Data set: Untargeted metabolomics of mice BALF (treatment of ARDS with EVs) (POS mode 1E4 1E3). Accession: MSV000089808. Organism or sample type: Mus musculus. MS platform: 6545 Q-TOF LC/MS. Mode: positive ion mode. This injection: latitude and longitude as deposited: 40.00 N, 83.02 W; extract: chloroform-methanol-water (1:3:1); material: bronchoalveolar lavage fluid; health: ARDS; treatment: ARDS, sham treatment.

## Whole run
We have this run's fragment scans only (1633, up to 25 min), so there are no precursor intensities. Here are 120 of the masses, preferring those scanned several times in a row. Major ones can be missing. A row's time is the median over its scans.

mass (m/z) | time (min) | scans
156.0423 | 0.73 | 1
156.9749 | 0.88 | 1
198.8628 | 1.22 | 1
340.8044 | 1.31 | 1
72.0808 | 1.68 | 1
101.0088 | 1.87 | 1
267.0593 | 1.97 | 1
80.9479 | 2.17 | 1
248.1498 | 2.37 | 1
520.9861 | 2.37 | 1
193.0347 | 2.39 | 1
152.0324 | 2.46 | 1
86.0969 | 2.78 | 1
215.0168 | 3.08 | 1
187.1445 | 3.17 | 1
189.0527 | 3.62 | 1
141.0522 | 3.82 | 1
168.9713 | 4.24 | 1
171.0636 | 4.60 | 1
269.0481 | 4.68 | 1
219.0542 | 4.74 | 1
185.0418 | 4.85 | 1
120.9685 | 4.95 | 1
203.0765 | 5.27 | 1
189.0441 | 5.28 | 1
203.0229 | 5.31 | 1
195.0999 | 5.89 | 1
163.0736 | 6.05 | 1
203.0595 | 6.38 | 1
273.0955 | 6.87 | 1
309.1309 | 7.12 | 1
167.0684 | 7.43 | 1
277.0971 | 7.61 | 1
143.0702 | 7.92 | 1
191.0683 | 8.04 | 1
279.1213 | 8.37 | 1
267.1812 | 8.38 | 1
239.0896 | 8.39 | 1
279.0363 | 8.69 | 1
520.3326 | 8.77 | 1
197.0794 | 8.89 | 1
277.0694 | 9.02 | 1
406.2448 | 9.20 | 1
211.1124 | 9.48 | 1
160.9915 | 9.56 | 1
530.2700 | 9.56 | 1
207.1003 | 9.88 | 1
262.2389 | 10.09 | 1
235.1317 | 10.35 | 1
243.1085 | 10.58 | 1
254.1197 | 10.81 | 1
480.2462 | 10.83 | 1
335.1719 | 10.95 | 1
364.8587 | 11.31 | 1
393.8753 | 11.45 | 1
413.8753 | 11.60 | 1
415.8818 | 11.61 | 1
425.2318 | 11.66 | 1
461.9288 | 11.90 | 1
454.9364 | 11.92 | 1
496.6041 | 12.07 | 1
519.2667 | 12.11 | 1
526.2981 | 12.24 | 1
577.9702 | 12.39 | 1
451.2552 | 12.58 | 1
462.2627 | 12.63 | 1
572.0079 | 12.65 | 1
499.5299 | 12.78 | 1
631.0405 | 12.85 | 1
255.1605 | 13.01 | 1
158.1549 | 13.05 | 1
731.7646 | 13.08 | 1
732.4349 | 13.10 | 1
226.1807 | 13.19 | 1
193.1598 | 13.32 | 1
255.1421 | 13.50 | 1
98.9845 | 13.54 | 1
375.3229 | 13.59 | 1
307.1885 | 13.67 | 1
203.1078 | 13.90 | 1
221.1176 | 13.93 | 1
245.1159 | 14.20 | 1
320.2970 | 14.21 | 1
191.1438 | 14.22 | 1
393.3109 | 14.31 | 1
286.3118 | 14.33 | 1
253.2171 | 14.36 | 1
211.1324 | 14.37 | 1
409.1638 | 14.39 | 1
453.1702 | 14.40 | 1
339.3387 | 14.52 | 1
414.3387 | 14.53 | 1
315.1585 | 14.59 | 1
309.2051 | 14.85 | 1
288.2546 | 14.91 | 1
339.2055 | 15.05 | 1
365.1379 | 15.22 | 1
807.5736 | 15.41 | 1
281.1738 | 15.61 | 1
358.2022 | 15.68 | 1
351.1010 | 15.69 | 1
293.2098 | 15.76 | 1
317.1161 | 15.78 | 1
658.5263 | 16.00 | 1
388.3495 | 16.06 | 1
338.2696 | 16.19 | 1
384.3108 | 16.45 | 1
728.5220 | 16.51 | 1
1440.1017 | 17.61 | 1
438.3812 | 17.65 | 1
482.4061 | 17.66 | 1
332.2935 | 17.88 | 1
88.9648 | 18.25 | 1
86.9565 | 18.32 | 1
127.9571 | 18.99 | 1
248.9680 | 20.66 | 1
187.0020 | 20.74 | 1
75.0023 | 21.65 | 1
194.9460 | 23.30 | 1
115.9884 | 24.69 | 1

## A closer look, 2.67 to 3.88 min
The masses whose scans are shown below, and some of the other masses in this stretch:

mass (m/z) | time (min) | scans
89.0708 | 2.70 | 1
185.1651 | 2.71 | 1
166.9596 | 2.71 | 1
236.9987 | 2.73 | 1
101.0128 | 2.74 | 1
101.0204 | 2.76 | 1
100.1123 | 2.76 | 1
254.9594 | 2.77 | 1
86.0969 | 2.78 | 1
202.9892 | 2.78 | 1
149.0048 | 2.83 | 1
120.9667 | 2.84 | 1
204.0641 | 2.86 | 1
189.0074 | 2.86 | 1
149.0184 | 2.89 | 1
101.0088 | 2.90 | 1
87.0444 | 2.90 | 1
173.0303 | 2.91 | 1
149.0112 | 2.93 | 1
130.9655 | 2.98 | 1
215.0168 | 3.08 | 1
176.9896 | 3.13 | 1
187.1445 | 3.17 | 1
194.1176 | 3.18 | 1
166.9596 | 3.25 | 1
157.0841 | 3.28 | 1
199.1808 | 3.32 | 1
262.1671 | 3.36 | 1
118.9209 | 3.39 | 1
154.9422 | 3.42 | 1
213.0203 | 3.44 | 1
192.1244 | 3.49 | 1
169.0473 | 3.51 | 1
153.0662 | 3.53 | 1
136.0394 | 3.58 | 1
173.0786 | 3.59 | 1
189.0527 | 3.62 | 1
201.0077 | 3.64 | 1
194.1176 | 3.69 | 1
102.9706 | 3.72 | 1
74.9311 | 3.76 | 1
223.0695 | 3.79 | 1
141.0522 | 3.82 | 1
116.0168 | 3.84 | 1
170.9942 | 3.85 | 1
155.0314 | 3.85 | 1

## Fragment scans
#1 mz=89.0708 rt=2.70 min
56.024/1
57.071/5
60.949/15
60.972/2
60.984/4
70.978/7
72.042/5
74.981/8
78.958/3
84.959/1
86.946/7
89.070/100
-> Ion formula probably C3H9N2O+. This scan alone may not settle the call.

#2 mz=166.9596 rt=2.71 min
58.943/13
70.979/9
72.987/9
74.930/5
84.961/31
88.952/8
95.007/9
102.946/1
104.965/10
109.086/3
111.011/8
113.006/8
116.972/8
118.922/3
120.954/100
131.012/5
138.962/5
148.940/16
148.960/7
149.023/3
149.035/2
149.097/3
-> Reads as inorganic or metal-containing ion. This scan alone may not settle the call. Estimated probability 0.72.

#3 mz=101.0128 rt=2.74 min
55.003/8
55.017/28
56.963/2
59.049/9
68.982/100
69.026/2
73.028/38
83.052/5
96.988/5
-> Not annotated.

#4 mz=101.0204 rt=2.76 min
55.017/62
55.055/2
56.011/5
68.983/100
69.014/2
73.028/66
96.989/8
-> Unassigned.

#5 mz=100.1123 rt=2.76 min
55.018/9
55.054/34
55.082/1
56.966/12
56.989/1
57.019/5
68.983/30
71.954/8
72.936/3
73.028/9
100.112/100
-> Composition C6H14N+; not identified further.

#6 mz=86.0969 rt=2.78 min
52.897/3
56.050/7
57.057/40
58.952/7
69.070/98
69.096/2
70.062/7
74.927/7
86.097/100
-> Ion C5H12N+, likely [M+H]+ of C5H11N; structure open. Estimated probability 0.79.
Fragment ions:
- 56.050: C3H6N+ (C2H6 lost)
- 69.070: C5H9+ (NH3 lost)
- 86.097: C5H12N+ (precursor)

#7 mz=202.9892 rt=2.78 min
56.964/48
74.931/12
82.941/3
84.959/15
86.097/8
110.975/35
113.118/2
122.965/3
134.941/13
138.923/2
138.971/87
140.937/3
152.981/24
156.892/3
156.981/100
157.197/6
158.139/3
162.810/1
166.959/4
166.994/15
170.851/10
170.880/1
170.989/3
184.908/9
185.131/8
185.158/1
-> Reads as inorganic or metal-containing ion. Estimated probability 0.80.

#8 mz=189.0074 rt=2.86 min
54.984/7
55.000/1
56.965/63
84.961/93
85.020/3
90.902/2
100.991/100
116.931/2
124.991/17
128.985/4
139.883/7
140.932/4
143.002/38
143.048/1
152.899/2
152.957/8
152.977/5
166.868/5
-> Reads as calcium adduct ion (CaC5H9O5+). Estimated probability 0.86.

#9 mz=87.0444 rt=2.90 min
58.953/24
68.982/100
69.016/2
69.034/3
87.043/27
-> Ion formula probably C4H7O2+. This scan alone may not settle the call. Some main peaks are unassigned, so the spectrum may be mixed.

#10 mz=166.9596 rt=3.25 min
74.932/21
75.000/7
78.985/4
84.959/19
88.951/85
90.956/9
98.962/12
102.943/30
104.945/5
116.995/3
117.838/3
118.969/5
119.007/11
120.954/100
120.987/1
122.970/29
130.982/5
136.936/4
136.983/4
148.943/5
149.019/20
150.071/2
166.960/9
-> Reads as inorganic or metal-containing ion. This scan alone may not settle the call. Estimated probability 0.78.

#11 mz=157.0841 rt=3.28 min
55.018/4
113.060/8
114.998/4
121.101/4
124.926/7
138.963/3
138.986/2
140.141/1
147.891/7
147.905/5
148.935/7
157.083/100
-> No annotation.

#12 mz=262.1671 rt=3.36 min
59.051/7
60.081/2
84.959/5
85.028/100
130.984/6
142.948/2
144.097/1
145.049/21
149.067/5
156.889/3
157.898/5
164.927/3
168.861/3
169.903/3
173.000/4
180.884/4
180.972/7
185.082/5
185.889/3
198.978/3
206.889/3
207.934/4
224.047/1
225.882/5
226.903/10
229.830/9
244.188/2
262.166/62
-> acylcarnitine; CAR 5:0;O; C12H23NO5; [M+H]+. The places of the oxygens and of any double bond are not determined.
Fragment ions:
- 85.028: C4H5O2+
- 145.049: C6H9O4+
- 262.166: C12H24NO5+ (precursor)

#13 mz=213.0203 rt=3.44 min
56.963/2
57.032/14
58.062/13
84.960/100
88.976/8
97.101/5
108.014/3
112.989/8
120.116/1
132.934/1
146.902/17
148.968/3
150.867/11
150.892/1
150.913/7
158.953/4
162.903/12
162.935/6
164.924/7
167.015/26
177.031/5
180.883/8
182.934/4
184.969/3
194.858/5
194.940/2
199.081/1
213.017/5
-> Precursor loses CH2O2 to 167.015.

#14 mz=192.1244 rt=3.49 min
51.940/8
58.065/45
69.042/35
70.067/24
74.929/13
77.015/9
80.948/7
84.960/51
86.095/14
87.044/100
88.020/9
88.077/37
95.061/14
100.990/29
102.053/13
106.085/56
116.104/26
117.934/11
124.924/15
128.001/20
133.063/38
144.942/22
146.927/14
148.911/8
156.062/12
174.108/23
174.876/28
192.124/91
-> Not annotated.

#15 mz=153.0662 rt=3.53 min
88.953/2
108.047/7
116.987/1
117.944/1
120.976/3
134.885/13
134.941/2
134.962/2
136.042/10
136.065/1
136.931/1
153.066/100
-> Composition C7H9N2O2+; not identified further.

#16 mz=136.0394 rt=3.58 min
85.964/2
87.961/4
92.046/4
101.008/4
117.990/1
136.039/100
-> Ion formula probably C7H6NO2+.

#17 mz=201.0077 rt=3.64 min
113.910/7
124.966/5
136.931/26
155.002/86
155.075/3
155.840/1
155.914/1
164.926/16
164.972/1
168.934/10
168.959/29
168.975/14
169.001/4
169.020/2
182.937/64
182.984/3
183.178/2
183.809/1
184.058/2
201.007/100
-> Reads as inorganic or metal-containing ion. Estimated probability 0.80.

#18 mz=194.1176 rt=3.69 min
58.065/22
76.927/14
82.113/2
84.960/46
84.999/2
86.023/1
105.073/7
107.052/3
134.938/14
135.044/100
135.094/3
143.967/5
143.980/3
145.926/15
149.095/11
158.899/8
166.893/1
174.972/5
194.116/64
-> Composition C11H16NO2+; not identified further. Estimated probability 1.00.
Structure candidates for C11H16NO2 [M]+, most likely first:
- (4-carboxyphenyl)methyl-trimethylazanium, C[N+](C)(C)Cc1ccc(C(=O)O)cc1 (52%)
- (3-carboxyphenyl)methyl-trimethylazanium, C[N+](C)(C)Cc1cccc(C(=O)O)c1 (5%)
- not listed (43%)
Fragment ions:
- 58.065: C3H8N+
- 135.044: C8H7O2+ (C3H9N lost)
- 149.095: C10H13O+ (CH3NO lost)
- 194.116: C11H16NO2+ (precursor)

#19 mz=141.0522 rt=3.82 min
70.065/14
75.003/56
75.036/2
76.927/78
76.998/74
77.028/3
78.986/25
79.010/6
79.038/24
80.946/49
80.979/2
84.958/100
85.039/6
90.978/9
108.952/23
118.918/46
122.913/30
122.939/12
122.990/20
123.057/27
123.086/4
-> Unassigned.

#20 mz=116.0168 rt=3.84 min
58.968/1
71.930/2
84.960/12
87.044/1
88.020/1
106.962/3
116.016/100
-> Ion formula probably C4H6NOS+.

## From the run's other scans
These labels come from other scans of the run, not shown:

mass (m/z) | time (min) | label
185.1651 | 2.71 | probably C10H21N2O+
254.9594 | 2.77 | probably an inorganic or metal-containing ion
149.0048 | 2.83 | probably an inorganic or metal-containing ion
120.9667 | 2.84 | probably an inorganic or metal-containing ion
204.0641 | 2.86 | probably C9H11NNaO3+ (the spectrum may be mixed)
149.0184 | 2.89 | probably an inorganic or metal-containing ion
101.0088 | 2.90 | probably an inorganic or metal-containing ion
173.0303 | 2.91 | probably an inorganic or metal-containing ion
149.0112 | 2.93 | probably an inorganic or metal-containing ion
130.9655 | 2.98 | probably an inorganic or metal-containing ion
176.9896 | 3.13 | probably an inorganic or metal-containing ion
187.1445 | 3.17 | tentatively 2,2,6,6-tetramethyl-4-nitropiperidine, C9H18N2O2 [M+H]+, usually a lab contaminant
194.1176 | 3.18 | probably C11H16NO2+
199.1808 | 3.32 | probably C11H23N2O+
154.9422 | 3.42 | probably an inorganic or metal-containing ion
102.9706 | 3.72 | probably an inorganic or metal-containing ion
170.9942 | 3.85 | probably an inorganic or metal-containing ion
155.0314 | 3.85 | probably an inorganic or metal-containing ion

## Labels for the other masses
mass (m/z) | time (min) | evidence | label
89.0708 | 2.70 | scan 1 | tentatively C3H9N2O+
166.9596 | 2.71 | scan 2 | probably an inorganic or metal-containing ion
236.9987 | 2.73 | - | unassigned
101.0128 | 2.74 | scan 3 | unassigned
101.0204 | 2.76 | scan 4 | unassigned
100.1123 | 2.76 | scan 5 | probably C6H14N+
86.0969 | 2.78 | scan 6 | probably C5H11N [M+H]+
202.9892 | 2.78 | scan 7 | probably an inorganic or metal-containing ion
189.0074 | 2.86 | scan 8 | probably a calcium adduct ion
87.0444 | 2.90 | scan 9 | tentatively C4H7O2+ (the spectrum may be mixed)
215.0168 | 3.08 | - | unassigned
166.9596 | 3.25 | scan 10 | probably an inorganic or metal-containing ion
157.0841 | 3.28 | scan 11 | unassigned
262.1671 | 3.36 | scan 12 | CAR 5:0;O, C12H23NO5 [M+H]+
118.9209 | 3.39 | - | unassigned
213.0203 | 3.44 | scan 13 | unassigned
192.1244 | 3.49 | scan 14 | unassigned
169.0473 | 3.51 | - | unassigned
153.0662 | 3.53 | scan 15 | probably C7H9N2O2+
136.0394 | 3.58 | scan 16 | tentatively C7H6NO2+
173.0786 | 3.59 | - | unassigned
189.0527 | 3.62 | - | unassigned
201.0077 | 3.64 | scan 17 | probably an inorganic or metal-containing ion
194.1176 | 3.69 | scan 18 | C11H16NO2+
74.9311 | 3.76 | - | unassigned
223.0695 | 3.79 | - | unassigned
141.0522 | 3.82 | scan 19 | unassigned
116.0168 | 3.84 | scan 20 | tentatively C4H6NOS+